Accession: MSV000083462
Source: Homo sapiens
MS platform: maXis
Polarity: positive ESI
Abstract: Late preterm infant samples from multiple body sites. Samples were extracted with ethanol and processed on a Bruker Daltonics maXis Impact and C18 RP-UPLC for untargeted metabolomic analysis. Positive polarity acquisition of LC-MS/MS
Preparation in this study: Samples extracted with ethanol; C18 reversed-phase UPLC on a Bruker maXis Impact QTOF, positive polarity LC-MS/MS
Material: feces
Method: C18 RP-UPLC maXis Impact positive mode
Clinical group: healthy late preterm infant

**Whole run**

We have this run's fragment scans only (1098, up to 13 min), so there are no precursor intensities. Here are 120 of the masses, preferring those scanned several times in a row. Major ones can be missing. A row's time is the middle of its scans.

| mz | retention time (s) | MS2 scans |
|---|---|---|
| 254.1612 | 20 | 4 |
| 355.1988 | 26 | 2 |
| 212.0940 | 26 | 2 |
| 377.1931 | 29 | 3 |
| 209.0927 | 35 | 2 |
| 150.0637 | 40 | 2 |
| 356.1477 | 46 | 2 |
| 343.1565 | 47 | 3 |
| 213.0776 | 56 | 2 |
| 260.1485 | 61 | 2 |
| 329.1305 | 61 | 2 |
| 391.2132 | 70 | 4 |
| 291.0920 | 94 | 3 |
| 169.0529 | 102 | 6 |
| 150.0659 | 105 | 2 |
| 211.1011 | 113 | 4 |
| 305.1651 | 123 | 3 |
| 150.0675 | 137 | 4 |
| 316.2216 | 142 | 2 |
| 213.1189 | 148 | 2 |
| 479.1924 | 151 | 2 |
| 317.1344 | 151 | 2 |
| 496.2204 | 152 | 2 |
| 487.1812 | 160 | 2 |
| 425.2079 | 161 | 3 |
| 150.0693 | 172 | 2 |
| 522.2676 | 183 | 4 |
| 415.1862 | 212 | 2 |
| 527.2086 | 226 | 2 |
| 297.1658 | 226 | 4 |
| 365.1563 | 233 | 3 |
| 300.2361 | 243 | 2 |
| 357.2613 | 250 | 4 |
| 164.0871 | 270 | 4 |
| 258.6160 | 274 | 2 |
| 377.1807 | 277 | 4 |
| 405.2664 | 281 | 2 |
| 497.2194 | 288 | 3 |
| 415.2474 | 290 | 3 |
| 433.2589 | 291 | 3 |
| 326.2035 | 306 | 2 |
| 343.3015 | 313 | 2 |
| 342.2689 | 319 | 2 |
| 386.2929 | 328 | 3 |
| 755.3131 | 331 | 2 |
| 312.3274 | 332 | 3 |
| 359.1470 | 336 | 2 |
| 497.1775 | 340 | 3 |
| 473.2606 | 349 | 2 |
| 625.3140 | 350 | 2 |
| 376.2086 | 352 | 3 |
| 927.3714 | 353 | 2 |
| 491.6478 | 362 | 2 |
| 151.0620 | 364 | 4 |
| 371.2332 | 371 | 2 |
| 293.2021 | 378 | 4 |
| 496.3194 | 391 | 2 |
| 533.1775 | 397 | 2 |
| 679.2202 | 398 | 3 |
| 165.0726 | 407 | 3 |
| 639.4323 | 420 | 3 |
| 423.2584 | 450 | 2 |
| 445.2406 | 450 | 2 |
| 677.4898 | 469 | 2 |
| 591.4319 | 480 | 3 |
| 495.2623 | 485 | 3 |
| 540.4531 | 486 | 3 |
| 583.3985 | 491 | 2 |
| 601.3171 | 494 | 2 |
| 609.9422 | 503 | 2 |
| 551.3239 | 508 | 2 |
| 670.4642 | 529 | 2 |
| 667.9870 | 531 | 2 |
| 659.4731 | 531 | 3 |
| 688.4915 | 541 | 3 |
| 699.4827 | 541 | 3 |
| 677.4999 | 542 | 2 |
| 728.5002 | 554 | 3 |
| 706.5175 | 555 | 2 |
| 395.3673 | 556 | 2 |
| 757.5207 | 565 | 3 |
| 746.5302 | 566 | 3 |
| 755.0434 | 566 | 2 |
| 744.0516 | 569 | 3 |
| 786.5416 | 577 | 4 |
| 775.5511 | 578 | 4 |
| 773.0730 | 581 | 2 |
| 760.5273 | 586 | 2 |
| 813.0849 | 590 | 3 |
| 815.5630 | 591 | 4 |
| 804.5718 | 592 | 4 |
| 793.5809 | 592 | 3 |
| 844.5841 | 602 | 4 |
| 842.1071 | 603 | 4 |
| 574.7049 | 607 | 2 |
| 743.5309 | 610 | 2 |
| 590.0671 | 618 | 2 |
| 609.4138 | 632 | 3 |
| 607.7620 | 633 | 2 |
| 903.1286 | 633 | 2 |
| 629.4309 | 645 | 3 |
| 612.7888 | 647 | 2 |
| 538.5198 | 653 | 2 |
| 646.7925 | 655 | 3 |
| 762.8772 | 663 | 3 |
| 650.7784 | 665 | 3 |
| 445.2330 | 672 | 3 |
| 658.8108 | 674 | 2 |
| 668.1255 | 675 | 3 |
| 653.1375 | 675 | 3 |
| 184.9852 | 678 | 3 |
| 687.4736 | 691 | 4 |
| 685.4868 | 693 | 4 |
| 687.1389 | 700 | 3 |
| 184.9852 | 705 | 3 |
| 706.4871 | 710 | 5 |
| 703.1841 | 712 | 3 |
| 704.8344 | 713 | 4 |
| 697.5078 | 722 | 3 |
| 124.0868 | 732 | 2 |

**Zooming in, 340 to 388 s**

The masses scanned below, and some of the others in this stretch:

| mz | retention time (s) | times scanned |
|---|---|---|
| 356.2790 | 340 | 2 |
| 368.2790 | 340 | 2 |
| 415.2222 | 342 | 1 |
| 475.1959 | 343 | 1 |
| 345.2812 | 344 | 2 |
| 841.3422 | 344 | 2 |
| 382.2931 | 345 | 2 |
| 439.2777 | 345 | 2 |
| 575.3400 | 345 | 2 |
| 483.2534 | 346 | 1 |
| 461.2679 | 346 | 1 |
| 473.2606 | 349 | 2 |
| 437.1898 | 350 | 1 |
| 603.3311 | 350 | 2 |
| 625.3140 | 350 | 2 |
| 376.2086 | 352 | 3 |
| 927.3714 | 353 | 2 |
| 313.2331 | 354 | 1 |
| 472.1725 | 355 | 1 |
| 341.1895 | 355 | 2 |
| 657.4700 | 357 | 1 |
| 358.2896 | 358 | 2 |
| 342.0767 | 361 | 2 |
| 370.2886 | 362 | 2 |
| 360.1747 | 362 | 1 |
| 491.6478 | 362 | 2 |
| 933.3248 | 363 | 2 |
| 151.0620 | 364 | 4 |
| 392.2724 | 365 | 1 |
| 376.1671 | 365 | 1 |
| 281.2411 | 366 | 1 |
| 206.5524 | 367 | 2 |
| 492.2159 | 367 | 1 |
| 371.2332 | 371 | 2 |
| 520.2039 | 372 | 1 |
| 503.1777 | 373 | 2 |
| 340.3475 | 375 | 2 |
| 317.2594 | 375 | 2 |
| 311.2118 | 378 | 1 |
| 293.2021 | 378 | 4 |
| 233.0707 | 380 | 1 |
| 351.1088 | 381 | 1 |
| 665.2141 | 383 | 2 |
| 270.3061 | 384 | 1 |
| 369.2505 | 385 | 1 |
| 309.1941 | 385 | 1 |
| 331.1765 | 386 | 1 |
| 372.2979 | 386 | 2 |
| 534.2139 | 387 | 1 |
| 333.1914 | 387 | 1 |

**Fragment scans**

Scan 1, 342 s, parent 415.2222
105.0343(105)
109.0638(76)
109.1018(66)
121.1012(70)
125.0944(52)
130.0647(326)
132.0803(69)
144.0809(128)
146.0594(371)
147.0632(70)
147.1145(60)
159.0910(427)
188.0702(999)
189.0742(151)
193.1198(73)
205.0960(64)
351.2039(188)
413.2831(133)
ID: Likely formula C23H30N2O5 ([M+H]+, ion C23H31N2O5+). Confidence 0.94. Likely class: Carboxylic acids and derivatives.
Assigned peaks:
105.0343: C7H5O+
109.0638: C7H9O+
109.1018: C8H13+
121.1012: C9H13+
130.0647: C9H8N+
132.0803: C9H10N+
144.0809: C10H10N+
146.0594: C9H8NO+
147.1145: C6H15N2O2+
159.0910: C10H11N2+
188.0702: C11H10NO2+
193.1198: C7H17N2O4+
205.0960: C11H13N2O2+

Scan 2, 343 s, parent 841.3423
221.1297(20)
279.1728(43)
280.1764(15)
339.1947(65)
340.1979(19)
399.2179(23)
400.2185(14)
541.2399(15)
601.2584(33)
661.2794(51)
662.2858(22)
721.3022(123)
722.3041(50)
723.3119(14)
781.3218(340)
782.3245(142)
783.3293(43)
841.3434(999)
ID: Neutral losses: C2H4O2 to 781.3218, C6H12O6 to 661.2794. No formula scored well. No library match.

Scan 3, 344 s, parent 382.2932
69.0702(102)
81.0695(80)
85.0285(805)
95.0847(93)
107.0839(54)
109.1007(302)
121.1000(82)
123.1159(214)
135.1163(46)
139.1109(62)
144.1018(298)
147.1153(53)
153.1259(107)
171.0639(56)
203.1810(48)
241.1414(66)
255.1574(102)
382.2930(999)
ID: Ion formula C22H40NO4+; adduct and structure open. Confidence 1.00.
Assigned peaks:
69.0702: C5H9+
81.0695: C6H9+
85.0285: C4H5O2+
95.0847: C7H11+
107.0839: C8H11+
109.1007: C8H13+
121.1000: C9H13+
123.1159: C9H15+
135.1163: C10H15+
139.1109: C9H15O+
144.1018: C7H14NO2+
147.1153: C11H15+
153.1259: C10H17O+
171.0639: C8H11O4+
203.1810: C15H23+
241.1414: C13H21O4+
255.1574: C14H23O4+
382.2930: precursor

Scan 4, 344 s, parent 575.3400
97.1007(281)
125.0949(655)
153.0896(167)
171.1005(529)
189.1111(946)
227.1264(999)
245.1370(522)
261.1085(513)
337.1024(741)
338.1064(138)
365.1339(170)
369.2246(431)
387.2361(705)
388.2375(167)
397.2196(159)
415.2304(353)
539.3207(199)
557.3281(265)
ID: Ion formula probably C29H51O11+.
Assigned peaks:
97.1007: C7H13+
125.0949: C8H13O+
153.0896: C9H13O2+
171.1005: C9H15O3+
189.1111: C9H17O4+
227.1264: C12H19O4+
245.1370: C12H21O5+
369.2246: C20H33O6+
387.2361: C20H35O7+
397.2196: C21H33O7+
415.2304: C21H35O8+
539.3207: C29H47O9+
557.3281: C29H49O10+

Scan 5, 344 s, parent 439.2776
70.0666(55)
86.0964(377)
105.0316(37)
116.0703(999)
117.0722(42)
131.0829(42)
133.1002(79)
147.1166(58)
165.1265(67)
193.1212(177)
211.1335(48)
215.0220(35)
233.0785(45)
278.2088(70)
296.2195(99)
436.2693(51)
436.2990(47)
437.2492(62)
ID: Ion formula probably C23H39N2O6+. Confidence 0.86.
Assigned peaks:
70.0666: C4H8N+
86.0964: C5H12N+
116.0703: C5H10NO2+
131.0829: C5H11N2O2+
133.1002: C10H13+
147.1166: C11H15+
165.1265: C11H17O+
193.1212: C12H17O2+
211.1335: C12H19O3+
296.2195: C17H30NO3+
Chance of each structure for C23H38N2O6 [M+H]+:
CCC(C)C(NC(=O)CC1CCC(=O)C1CCCCCO)C(=O)N1CCCC1C(=O)O (in silico) 17%
other 83%

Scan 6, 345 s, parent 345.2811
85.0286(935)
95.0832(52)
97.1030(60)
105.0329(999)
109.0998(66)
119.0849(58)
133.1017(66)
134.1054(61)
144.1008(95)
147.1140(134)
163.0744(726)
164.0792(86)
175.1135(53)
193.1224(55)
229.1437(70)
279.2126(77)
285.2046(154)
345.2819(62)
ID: Ranked ion formulas (unconfirmed): C23H37O2+, score 0.63; C20H41O2S+, score 0.21. Under C23H37O2+: assigned product ions: 279.2126 C21H27+, 193.1224 C12H17O2+, 175.1135 C12H15O+, 163.0744 C10H11O2+, 133.1017 C10H13+, 119.0849 C9H11+, 109.0998 C8H13+, 105.0329 C7H5O+, 97.1030 C7H13+, 85.0286 C4H5O2+. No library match.

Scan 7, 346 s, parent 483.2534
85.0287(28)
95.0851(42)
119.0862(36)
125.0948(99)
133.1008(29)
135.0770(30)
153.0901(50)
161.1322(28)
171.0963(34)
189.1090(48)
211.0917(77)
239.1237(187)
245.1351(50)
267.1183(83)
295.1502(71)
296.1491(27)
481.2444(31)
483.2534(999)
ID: Likely formula C23H40O9 ([M+Na]+, ion C23H40NaO9+). A better scan would help confirm this. Confidence 0.88.
Assigned peaks:
85.0287: C4H5O2+
119.0862: C9H11+
135.0770: C7H12NaO+
239.1237: C11H20NaO4+
267.1183: C12H20NaO5+
295.1502: C14H24NaO5+
483.2534: precursor

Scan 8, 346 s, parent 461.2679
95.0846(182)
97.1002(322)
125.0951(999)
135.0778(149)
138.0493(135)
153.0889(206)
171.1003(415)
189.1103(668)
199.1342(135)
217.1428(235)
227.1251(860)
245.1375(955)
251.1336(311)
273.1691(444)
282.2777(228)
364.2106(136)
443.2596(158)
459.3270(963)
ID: Elutes with scan 7, and together they fit one molecule, C23H40O9, as [M+Na]+ there and [M+H]+ here. Going by this scan only: Likely formula C23H38N2O6 ([M+Na]+, ion C23H38N2NaO6+). A better scan would help confirm this. Confidence 0.76.
Assigned peaks:
97.1002: C7H13+
189.1103: C9H17O4+
199.1342: C11H19O3+
217.1428: C11H21O4+
282.2777: C18H36NO+

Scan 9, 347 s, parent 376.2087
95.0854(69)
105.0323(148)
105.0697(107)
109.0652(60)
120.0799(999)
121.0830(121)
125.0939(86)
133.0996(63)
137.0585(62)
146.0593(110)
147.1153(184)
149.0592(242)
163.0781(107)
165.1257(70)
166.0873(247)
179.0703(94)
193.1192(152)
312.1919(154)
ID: Likely formula C21H29NO5 ([M+H]+, ion C21H30NO5+). Confidence 0.92.
Assigned peaks:
95.0854: C7H11+
105.0323: C7H5O+
105.0697: C8H9+
109.0652: C7H9O+
120.0799: C8H10N+
133.0996: C10H13+
137.0585: C8H9O2+
146.0593: C9H8NO+
147.1153: C11H15+
149.0592: C9H9O2+
166.0873: C9H12NO2+
179.0703: C10H11O3+

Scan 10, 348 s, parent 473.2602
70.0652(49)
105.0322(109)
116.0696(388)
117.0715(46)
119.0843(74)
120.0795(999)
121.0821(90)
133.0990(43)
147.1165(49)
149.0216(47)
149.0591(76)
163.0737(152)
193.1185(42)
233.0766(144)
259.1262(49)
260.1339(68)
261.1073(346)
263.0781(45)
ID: Ion formula probably C26H37N2O6+. A better scan would help confirm this. Confidence 0.70.
Assigned peaks:
70.0652: C4H8N+
105.0322: C7H5O+
116.0696: C5H10NO2+
119.0843: C9H11+
120.0795: C8H10N+
133.0990: C5H13N2O2+
147.1165: C11H15+
149.0591: C9H9O2+
163.0737: C10H11O2+
193.1185: C7H17N2O4+
233.0766: C8H13N2O6+
259.1262: C18H15N2+
261.1073: C10H17N2O6+

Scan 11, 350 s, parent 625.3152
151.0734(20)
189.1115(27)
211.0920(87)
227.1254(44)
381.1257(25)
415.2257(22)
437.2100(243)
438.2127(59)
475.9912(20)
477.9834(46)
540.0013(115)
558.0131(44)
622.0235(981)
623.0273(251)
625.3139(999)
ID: Ion formula probably C30H50NaO12+. A better scan would help confirm this. Much of the strong signal is not assigned to this ion.

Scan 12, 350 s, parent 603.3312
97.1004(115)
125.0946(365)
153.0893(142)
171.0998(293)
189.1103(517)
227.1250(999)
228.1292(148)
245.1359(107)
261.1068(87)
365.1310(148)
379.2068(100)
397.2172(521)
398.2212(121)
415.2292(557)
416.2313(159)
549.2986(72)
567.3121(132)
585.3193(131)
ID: Ion formula probably C30H51O12+. Another ion of the same compound would help confirm this. Much of the strong signal is not assigned to this ion.

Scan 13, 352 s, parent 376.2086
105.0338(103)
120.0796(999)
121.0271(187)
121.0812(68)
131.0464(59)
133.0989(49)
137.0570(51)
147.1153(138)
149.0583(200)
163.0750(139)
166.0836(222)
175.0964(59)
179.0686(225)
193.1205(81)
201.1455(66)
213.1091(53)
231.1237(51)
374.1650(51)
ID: Likely formula C21H29NO5 ([M+H]+, ion C21H30NO5+). Confidence 0.89.
Assigned peaks:
105.0338: C7H5O+
120.0796: C8H10N+
121.0271: C7H5O2+
147.1153: C11H15+
149.0583: C9H9O2+
163.0750: C10H11O2+
175.0964: C8H15O4+
179.0686: C10H11O3+
193.1205: C12H17O2+
231.1237: C11H19O5+

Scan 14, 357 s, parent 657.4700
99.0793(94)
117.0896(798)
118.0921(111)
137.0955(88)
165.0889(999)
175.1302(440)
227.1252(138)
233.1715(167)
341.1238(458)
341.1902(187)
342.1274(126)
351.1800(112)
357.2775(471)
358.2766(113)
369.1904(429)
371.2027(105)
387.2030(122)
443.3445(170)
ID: Ion formula probably C40H65O7+. Much of the strong signal is not assigned to this ion.

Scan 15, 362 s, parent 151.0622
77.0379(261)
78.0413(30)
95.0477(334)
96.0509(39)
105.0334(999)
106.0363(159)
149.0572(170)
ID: Likely formula C6H6N4O ([M+H]+, ion C6H7N4O+). A better scan would help confirm this. Confidence 0.84.

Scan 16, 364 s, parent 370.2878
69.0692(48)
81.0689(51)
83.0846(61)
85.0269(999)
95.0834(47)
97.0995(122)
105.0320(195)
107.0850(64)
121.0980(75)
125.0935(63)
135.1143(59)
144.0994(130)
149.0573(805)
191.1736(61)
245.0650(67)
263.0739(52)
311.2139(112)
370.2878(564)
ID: Neutral losses: C3H9N to 311.2139. By mass alone: 97.0995 C7H13+, 83.0846 C6H11+. No formula scored well. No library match.

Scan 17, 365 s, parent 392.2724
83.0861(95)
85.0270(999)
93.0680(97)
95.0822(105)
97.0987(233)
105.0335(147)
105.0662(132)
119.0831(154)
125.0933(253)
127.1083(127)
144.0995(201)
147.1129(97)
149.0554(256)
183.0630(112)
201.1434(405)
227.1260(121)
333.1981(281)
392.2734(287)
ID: Neutral losses: C3H9N to 333.1981. By mass alone: 83.0861 C6H11+. No formula scored well. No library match.

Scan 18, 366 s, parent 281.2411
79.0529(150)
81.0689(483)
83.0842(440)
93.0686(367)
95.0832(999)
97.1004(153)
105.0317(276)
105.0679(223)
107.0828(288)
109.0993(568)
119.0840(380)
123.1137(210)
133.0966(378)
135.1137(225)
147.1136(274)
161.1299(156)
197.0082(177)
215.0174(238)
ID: No formula scored well. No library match.

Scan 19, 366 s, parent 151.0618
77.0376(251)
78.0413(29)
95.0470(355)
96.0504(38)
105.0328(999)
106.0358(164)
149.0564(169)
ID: Likely formula C6H6N4O ([M+H]+, ion C6H7N4O+). A better scan would help confirm this. Confidence 0.83.

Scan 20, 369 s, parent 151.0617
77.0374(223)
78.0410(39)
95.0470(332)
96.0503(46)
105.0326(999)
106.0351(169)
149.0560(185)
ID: Likely formula C6H6N4O ([M+H]+, ion C6H7N4O+). A better scan would help confirm this. Confidence 0.83.

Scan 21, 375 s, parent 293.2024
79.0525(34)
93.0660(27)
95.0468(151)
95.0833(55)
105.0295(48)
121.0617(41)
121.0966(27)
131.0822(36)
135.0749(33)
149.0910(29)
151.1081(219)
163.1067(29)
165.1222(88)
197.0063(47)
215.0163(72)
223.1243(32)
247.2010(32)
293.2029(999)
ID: No formula scored well. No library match.

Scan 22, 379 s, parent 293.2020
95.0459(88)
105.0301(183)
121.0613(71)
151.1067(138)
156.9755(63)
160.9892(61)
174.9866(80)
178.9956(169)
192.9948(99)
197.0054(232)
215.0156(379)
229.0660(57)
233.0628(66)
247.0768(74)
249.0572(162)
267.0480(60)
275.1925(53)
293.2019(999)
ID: Neutral losses: H2O to 275.1925. No formula scored well. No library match.

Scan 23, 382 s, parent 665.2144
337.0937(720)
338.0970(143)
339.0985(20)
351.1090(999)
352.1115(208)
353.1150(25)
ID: Ranked ion formulas (unconfirmed): C42H33O8+, score 0.12; C31H37O16+, score 0.08. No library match.

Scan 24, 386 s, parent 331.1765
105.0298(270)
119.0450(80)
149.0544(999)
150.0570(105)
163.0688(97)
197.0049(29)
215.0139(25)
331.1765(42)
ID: Ranked ion formulas (unconfirmed): C15H28N2O4P+, score 0.10. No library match.

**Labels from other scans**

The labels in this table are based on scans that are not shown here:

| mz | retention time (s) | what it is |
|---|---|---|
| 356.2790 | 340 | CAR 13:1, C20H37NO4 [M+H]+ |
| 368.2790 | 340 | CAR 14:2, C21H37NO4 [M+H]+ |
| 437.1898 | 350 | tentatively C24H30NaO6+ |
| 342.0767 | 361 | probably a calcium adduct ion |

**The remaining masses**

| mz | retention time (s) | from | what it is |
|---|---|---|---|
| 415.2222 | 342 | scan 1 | probably C23H30N2O5 [M+H]+ |
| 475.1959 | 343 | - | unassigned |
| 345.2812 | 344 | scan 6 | unassigned |
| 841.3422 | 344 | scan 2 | unassigned |
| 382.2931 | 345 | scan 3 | C22H40NO4+ |
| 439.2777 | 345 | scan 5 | tentatively C23H39N2O6+ |
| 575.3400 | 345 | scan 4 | tentatively C29H51O11+ |
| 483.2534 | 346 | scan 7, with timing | probably C23H40O9 [M+Na]+, though it may just be [M+2Na-H]+ of the molecule that gives 461.2679 (C23H38N2O6) |
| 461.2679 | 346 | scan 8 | probably C23H38N2O6 [M+Na]+ |
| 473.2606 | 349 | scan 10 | tentatively C26H37N2O6+ |
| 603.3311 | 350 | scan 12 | tentatively C30H51O12+ (the spectrum may be mixed) |
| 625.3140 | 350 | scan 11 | tentatively C30H50NaO12+ (the spectrum may be mixed) |
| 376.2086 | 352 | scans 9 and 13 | probably C21H29NO5 [M+H]+ |
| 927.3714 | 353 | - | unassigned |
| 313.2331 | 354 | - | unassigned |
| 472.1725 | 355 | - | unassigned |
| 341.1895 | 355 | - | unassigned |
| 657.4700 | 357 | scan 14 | tentatively C40H65O7+ (the spectrum may be mixed) |
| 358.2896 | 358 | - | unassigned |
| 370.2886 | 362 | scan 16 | unassigned |
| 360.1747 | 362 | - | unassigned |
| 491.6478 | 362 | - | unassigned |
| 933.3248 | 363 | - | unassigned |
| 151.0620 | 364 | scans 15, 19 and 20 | probably C6H6N4O [M+H]+ |
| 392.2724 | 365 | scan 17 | unassigned |
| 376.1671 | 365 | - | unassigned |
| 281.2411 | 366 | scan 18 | unassigned |
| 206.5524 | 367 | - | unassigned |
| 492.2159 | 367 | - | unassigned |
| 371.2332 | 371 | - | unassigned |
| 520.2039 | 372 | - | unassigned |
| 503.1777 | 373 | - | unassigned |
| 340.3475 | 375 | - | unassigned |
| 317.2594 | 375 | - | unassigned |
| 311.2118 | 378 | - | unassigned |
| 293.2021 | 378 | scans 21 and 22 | unassigned |
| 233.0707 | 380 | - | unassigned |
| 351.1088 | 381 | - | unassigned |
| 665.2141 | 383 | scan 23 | unassigned |
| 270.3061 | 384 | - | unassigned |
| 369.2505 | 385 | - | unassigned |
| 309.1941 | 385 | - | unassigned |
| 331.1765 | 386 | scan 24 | unassigned |
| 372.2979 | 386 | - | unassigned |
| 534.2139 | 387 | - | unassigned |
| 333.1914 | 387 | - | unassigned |